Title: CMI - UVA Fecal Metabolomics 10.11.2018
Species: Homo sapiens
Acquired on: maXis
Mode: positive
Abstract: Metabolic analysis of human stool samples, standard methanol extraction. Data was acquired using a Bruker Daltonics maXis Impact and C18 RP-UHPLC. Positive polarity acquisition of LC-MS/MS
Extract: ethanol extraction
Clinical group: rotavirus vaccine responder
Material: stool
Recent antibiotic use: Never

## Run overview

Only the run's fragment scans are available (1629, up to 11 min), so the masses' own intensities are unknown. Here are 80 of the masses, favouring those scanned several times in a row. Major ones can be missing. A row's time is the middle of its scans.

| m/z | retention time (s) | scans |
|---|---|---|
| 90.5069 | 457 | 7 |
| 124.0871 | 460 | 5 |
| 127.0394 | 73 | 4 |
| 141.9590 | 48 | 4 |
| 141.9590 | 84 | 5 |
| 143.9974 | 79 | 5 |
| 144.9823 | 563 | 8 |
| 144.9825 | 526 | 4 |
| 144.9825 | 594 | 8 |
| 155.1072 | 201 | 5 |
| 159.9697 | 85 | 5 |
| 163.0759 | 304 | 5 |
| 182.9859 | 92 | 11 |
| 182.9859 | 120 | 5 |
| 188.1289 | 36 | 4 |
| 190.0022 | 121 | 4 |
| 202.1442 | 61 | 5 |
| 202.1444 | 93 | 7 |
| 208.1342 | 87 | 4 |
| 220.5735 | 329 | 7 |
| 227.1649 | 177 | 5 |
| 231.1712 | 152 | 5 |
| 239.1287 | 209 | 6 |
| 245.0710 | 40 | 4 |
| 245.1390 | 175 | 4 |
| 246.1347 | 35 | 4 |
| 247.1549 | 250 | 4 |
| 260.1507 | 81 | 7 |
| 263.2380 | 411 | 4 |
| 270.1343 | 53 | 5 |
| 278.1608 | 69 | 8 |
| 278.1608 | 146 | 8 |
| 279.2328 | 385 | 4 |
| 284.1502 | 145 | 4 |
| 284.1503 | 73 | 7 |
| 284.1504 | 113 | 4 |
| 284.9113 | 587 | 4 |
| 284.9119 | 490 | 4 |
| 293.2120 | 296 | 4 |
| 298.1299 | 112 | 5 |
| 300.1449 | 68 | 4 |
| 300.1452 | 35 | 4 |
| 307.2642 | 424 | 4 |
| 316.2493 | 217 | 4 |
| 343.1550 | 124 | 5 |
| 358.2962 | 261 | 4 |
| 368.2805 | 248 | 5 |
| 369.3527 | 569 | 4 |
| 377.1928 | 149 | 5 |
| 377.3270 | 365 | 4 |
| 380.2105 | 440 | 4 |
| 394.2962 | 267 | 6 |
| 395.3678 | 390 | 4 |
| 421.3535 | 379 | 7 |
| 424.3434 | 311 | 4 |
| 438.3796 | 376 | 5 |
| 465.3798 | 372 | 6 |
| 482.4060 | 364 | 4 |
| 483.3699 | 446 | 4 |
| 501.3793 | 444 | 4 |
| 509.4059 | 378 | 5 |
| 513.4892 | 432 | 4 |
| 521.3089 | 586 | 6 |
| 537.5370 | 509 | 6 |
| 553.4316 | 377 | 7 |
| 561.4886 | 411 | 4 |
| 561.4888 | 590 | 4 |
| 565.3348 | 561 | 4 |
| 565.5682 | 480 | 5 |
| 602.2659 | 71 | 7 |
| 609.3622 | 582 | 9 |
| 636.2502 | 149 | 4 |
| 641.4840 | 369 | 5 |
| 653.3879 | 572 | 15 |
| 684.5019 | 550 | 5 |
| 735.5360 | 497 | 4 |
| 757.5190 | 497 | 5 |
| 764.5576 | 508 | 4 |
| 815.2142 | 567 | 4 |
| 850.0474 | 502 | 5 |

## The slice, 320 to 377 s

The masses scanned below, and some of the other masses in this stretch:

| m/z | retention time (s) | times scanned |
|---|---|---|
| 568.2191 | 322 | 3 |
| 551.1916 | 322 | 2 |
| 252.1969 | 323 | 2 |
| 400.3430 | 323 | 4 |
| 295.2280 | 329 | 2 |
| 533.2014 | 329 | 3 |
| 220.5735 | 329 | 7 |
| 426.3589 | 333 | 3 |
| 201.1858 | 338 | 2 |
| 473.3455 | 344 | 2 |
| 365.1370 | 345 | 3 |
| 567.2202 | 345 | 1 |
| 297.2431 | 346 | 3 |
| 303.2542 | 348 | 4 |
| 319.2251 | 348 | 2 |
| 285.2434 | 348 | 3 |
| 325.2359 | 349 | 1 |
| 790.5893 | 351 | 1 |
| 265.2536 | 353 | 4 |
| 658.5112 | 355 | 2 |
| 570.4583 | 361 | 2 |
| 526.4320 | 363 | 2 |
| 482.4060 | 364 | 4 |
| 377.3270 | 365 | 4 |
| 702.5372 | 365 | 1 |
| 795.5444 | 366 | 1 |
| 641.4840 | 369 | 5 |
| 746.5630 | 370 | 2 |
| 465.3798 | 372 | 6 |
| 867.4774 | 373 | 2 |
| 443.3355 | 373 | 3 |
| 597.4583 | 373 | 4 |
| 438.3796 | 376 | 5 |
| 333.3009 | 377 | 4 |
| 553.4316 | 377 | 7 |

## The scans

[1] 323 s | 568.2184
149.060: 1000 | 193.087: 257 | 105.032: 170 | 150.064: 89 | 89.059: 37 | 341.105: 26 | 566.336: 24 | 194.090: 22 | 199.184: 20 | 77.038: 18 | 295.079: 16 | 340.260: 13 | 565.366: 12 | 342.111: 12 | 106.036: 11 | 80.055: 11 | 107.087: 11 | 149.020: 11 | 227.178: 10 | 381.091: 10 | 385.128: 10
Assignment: C30H34NO10+; most likely C30H30O10 as [M+NH4]+. No structure assigned. This scan alone may not settle the call.
Candidates for C30H30O10 [M+NH4]+, with the chance of each: O=C(OCCOCCOC(=O)c1ccccc1C(=O)OCCOCCOC(=O)c1ccccc1)c1ccccc1 (in silico): 0.14 | O=C(OCCOCCOC(=O)c1ccc(C(=O)OCCOCCOC(=O)c2ccccc2)cc1)c1ccccc1 (in silico): 0.05 | none of these: 0.81
Peak assignments: 193.087 = C11H13O3+ | 149.060 = C9H9O2+

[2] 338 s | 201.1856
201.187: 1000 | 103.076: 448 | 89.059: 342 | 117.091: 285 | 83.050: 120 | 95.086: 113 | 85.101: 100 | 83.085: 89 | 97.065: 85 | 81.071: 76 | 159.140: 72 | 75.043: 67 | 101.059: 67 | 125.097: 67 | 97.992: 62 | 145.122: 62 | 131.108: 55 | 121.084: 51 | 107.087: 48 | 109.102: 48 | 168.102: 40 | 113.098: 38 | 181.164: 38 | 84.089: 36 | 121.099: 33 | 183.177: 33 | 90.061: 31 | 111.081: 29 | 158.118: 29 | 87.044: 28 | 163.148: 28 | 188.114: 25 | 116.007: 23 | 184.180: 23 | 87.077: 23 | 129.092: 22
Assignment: C12H25O2+; most likely C12H24O2 as [M+H]+. No structure assigned. Likely class: Fatty Acyls.
Peak assignments: 201.187 = C12H25O2+ (precursor) | 145.122 = C8H17O2+ (C4H8 lost) | 129.092 = C7H13O2+ (C5H12 lost) | 117.091 = C6H13O2+ (C6H12 lost) | 109.102 = C8H13+ | 103.076 = C5H11O2+ (C7H14 lost) | 101.059 = C5H9O2+ (C7H16 lost) | 97.065 = C6H9O+ | 95.086 = C7H11+ | 87.044 = C4H7O2+ (C8H18 lost) | 85.101 = C6H13+ (C6H12O2 lost) | 83.050 = C5H7O+ | 75.043 = C3H7O2+ (C9H18 lost)

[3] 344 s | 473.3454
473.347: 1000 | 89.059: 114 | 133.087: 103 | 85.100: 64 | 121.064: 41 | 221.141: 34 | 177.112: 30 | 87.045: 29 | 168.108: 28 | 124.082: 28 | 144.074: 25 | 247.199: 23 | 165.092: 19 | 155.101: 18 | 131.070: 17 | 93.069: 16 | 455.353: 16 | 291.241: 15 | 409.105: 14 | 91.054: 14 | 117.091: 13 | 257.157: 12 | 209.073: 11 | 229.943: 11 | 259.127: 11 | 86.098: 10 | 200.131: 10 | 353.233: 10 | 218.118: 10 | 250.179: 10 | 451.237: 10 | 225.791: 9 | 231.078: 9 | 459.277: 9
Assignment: Best ion formula, uncertain: C24H50NaO7+. This scan alone may not settle the call.

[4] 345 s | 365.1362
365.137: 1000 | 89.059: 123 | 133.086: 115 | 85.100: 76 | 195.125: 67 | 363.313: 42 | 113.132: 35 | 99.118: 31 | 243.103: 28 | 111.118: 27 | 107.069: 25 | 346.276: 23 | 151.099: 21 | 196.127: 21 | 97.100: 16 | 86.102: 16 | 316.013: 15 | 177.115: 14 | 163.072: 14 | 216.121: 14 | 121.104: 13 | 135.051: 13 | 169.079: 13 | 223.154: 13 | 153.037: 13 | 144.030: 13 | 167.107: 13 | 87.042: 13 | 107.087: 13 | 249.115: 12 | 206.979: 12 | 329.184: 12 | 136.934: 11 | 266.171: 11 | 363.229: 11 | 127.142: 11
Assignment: Best ion formula, uncertain: C20H22NaO5+. This ion alone may not settle the call.

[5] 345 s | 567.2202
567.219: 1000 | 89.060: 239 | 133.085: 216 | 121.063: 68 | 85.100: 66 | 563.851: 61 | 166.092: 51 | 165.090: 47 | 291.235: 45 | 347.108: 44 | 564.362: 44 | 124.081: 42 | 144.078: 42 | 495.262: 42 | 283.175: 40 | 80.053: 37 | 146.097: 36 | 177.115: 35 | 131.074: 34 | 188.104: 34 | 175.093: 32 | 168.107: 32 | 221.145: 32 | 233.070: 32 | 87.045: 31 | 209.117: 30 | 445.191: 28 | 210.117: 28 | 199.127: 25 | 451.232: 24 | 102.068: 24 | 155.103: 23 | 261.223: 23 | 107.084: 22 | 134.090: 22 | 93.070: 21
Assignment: Best ion formula, uncertain: C29H36NaO10+. This scan alone may not settle the call.

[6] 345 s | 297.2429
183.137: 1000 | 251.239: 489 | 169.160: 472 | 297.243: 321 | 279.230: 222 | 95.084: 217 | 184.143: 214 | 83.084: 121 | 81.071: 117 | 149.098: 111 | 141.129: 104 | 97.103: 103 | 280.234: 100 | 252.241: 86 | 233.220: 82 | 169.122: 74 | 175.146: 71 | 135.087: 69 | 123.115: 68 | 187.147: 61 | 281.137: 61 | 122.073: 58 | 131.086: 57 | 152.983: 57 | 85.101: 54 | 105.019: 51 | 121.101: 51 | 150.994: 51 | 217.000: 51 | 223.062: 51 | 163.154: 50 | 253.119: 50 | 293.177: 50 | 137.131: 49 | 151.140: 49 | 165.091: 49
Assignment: Composition C18H33O3+; not identified further. This scan alone may not settle the call.

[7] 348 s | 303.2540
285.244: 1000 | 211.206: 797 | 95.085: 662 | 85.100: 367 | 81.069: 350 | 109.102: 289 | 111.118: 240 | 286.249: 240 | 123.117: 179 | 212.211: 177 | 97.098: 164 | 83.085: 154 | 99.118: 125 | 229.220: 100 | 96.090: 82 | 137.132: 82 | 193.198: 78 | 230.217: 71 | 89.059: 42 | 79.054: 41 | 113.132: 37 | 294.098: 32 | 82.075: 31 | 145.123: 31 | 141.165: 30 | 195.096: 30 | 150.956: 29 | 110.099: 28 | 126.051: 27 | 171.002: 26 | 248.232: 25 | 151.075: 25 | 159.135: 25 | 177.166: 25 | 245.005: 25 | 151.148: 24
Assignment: Composition C17H35O4+; not identified further. This scan alone may not settle the call.
Peak assignments: 211.206 = C14H27O+ (C3H8O3 lost) | 137.132 = C10H17+ | 123.117 = C9H15+ | 111.118 = C8H15+ (C9H20O4 lost) | 109.102 = C8H13+ | 99.118 = C7H15+ | 95.085 = C7H11+ | 83.085 = C6H11+ | 81.069 = C6H9+ | 79.054 = C6H7+

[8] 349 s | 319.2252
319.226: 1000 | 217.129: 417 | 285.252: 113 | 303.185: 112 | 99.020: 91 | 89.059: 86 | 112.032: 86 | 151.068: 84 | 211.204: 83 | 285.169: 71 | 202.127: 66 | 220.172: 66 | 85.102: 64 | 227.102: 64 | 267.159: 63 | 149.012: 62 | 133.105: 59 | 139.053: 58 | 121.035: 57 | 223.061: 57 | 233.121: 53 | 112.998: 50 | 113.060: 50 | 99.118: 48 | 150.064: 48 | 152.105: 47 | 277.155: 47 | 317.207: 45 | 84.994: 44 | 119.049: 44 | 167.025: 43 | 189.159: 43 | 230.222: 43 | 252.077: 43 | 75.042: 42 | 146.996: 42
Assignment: Composition C18H32NaO3+; not identified further. This ion alone may not settle the call.

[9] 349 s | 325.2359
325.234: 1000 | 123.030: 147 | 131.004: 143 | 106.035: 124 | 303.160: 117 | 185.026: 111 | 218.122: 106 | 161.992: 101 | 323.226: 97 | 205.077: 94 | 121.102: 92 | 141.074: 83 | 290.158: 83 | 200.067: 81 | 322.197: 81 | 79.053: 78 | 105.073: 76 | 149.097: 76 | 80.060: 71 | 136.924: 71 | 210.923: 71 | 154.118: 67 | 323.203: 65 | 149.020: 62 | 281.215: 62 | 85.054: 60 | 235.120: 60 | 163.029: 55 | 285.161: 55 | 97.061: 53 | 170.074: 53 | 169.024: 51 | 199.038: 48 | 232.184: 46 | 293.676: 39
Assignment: Composition C17H34NaO4+; not identified further. This ion alone may not settle the call.

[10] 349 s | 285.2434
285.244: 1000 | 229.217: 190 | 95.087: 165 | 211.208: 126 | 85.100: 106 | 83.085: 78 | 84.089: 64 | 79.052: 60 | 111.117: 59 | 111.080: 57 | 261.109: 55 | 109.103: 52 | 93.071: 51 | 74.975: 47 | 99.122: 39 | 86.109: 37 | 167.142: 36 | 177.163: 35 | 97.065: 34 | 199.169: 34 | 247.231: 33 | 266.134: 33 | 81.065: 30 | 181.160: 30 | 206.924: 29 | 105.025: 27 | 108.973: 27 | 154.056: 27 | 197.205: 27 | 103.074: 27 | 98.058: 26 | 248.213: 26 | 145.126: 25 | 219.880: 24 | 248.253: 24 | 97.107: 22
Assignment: Best ion formula, uncertain: C17H33O3+.

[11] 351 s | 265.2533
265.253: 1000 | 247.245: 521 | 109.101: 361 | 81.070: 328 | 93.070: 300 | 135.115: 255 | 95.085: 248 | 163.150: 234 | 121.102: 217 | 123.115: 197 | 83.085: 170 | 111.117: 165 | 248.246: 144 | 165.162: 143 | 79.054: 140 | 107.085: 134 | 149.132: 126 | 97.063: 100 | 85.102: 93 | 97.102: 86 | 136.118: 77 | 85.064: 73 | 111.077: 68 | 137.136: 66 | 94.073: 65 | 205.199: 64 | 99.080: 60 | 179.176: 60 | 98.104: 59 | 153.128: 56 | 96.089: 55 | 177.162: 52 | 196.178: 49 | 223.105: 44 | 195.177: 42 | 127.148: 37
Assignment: Composition C18H33O+; not identified further.
Peak assignments: 265.253 = C18H33O+ (precursor) | 153.128 = C10H17O+ (C8H16 lost) | 149.132 = C11H17+ (C7H16O lost) | 127.148 = C9H19+ (C9H14O lost) | 121.102 = C9H13+ (C9H20O lost) | 111.117 = C8H15+ (C10H18O lost) | 109.101 = C8H13+ (C10H20O lost) | 107.085 = C8H11+ (C10H22O lost) | 99.080 = C6H11O+ (C12H22 lost) | 97.102 = C7H13+ (C11H20O lost) | 95.085 = C7H11+ (C11H22O lost) | 93.070 = C7H9+ (C11H24O lost) | 85.102 = C6H13+ (C12H20O lost) | 85.064 = C5H9O+ (C13H24 lost) | 83.085 = C6H11+ (C12H22O lost) | 81.070 = C6H9+ (C12H24O lost) | 79.054 = C6H7+ (C12H26O lost)

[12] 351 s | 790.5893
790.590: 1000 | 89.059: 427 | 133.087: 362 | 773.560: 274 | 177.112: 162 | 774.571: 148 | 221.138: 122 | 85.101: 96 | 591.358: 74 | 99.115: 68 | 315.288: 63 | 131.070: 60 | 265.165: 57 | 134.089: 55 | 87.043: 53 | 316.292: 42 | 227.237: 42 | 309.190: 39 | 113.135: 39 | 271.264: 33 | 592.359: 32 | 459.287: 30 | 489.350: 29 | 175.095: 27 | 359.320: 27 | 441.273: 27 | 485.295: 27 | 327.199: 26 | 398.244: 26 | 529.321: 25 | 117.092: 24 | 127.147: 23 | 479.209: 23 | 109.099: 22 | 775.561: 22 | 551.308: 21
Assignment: C39H84NO14+; most likely C39H80O14 as [M+NH4]+. No structure assigned.
Candidates for C39H80O14 [M+NH4]+, with the chance of each: CCCCCCCCCCCCCOCCOCCOCCOCCOCCOCCOCCOCCOCCOCCOCCOCCOCCO: 0.37 | CC(C)CCCCCCCCCCOCCOCCOCCOCCOCCOCCOCCOCCOCCOCCOCCOCCOCCO: 0.06 | none of these: 0.57
Peak assignments: 790.590 = C39H84NO14+ (precursor) | 773.560 = C39H81O14+ (NH3 lost) | 591.358 = C26H55O14+ (C13H29N lost) | 309.190 = C14H29O7+ | 271.264 = C17H35O2+ | 265.165 = C12H25O6+ | 227.237 = C15H31O+ | 221.138 = C10H21O5+ | 177.112 = C8H17O4+ | 133.087 = C6H13O3+ | 131.070 = C6H11O3+ | 127.147 = C9H19+ | 117.092 = C6H13O2+ | 89.059 = C4H9O2+ | 85.101 = C6H13+

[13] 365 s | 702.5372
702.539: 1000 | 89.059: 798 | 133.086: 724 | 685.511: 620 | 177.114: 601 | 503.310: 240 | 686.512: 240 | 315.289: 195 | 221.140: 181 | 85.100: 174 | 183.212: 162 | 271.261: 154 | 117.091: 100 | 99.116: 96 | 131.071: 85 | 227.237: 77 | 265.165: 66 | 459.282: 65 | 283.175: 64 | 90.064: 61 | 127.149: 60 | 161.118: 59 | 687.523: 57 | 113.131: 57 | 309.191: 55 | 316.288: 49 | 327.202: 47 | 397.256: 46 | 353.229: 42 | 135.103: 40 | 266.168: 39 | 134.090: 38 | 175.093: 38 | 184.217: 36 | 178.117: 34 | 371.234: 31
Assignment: Tentatively CCCCCCCCCCCCCOCCOCCOCCOCCOCCOCCOCCOCCOCCOCCOCCO or a related isomer (C35H72O12, [M+NH4]+). Likely class: Organooxygen compounds.
Candidates for C35H72O12 [M+NH4]+, with the chance of each: CCCCCCCCCCCCCOCCOCCOCCOCCOCCOCCOCCOCCOCCOCCOCCO: 0.41 | CC(C)CCCCCCCCCCOCCOCCOCCOCCOCCOCCOCCOCCOCCOCCOCCO: 0.07 | none of these: 0.52
Peak assignments: 702.539 = C35H76NO12+ (precursor) | 685.511 = C35H73O12+ (NH3 lost) | 459.282 = C20H43O11+ | 327.202 = C14H31O8+ | 315.289 = C19H39O3+ | 309.191 = C14H29O7+ | 283.175 = C12H27O7+ | 265.165 = C12H25O6+ | 227.237 = C15H31O+ | 161.118 = C8H17O3+ | 133.086 = C6H13O3+ | 131.071 = C6H11O3+ | 127.149 = C9H19+ | 117.091 = C6H13O2+ | 99.116 = C7H15+ | 89.059 = C4H9O2+

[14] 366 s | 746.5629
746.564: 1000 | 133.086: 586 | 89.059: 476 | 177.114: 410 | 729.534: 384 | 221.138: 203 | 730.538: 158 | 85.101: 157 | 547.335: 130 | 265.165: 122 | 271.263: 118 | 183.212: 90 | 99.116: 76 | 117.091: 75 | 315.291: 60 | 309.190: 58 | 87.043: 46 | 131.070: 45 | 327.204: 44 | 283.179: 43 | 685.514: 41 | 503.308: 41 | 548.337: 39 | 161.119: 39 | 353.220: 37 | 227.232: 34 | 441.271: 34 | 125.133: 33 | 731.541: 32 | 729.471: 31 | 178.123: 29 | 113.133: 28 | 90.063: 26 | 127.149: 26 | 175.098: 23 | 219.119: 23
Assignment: Best ion formula, uncertain: C37H80NO13+.
Candidates for C37H76O13 [M+NH4]+, with the chance of each: CCCCCCCCCCCCCOCCOCCOCCOCCOCCOCCOCCOCCOCCOCCOCCOCCO: 0.28 | CC(C)CCCCCCCCCCOCCOCCOCCOCCOCCOCCOCCOCCOCCOCCOCCOCCO: 0.04 | CCCCCCC(CCCCC)COCCOCCOCCOCCOCCOCCOCCOCCOCCOCCOCCOCCO: 0.03 | none of these: 0.65
Peak assignments: 746.564 = C37H80NO13+ (precursor) | 729.534 = C37H77O13+ (NH3 lost) | 547.335 = C24H51O13+ (C13H29N lost) | 503.308 = C22H47O12+ | 315.291 = C19H39O3+ | 271.263 = C17H35O2+ | 265.165 = C12H25O6+ | 221.138 = C10H21O5+ | 183.212 = C13H27+ | 178.123 = C11H16NO+ | 133.086 = C6H13O3+ | 131.070 = C6H11O3+ | 127.149 = C9H19+ | 125.133 = C9H17+ | 117.091 = C6H13O2+ | 113.133 = C8H17+ | 99.116 = C7H15+ | 89.059 = C4H9O2+ | 87.043 = C4H7O2+ | 85.101 = C6H13+

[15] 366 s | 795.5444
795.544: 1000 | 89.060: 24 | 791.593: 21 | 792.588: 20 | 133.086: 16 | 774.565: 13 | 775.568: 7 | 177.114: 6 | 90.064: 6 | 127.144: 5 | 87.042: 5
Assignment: Best ion formula, uncertain: C39H80NaO14+. This ion alone may not settle the call.

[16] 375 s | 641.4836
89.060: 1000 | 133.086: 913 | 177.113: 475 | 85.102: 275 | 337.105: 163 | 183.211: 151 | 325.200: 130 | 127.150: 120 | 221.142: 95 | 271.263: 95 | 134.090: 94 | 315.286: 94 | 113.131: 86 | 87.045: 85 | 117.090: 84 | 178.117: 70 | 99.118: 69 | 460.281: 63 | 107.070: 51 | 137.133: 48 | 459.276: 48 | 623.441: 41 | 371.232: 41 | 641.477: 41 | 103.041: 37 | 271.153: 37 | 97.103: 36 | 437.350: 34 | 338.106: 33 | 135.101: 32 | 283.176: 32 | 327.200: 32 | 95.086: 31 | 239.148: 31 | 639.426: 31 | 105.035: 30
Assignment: Tentatively C13-Alcohol-10-ethoxylate, CCCCCCCCCCCCCOCCOCCOCCOCCOCCOCCOCCOCCOCCOCCO or a related isomer (C33H68O11, [M+H]+). Likely class: Organooxygen compounds.
Candidates for C33H68O11 [M+H]+, with the chance of each: C13-Alcohol-10-ethoxylate, CCCCCCCCCCCCCOCCOCCOCCOCCOCCOCCOCCOCCOCCOCCO: 0.34 | CC(C)CCCCCCCCCCOCCOCCOCCOCCOCCOCCOCCOCCOCCOCCO: 0.03 | none of these: 0.63
Peak assignments: 641.477 = C33H69O11+ (precursor) | 325.200 = C18H29O5+ | 271.263 = C17H35O2+ | 183.211 = C13H27+ | 177.113 = C8H17O4+ | 137.133 = C10H17+ | 133.086 = C6H13O3+ | 117.090 = C6H13O2+ | 107.070 = C4H11O3+ | 99.118 = C7H15+ | 89.060 = C4H9O2+

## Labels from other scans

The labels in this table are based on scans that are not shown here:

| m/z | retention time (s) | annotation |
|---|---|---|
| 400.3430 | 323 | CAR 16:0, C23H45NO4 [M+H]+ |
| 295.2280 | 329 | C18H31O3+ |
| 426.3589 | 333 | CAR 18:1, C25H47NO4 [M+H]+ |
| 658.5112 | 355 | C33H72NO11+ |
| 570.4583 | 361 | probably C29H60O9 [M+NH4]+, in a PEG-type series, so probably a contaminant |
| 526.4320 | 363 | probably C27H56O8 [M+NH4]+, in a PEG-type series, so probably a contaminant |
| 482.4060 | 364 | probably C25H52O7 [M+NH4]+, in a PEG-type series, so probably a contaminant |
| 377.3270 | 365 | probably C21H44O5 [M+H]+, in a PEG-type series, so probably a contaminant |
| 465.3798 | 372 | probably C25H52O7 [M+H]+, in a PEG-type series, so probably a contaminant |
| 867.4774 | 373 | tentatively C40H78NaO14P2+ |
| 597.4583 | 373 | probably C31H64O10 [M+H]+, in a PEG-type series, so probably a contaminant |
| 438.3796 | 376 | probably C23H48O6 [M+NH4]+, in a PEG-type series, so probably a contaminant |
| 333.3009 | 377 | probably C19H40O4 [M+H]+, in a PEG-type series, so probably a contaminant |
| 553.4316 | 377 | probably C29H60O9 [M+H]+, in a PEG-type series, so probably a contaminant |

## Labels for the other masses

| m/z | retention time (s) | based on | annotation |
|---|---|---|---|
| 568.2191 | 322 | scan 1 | probably C30H30O10 [M+NH4]+ |
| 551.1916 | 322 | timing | probably [M+H]+ of the molecule that gives 568.2191 (C30H30O10) |
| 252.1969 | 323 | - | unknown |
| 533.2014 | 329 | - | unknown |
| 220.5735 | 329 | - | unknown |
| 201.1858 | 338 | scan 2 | probably C12H24O2 [M+H]+ |
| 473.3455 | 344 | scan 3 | tentatively C24H50NaO7+ |
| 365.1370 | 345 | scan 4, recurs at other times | tentatively C20H22NaO5+ (perhaps background, or a peak's tail) |
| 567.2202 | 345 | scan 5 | tentatively C29H36NaO10+ |
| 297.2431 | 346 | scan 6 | probably C18H33O3+ |
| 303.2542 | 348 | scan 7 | probably C17H35O4+ |
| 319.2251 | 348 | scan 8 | probably C18H32NaO3+ |
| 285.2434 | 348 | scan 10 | tentatively C17H33O3+ |
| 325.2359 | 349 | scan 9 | probably C17H34NaO4+ |
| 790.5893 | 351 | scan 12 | probably C39H80O14 [M+NH4]+ |
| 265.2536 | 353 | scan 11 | C18H33O+ |
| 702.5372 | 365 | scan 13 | tentatively CCCCCCCCCCCCCOCCOCCOCCOCCOCCOCCOCCOCCOCCOCCOCCO or an isomer, C35H72O12 [M+NH4]+, usually a lab contaminant |
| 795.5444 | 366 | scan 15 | tentatively C39H80NaO14+ |
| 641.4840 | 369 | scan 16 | tentatively C13-Alcohol-10-ethoxylate or an isomer, C33H68O11 [M+H]+, usually a lab contaminant |
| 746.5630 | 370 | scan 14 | tentatively C37H80NO13+ |
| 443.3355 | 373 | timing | probably [M+Na]+ of the molecule that gives 438.3796 (C23H48O6), in a PEG-type series, so probably a contaminant |

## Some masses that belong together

- At 322 s, 2 masses probably come from one molecule, C30H30O10: 568.2191 [M+NH4]+ and 551.1916 [M+H]+.
- At 376 s, 2 masses probably come from one molecule, C23H48O6, in a PEG-type series, so probably a contaminant: 438.3796 [M+NH4]+ and 443.3355 [M+Na]+.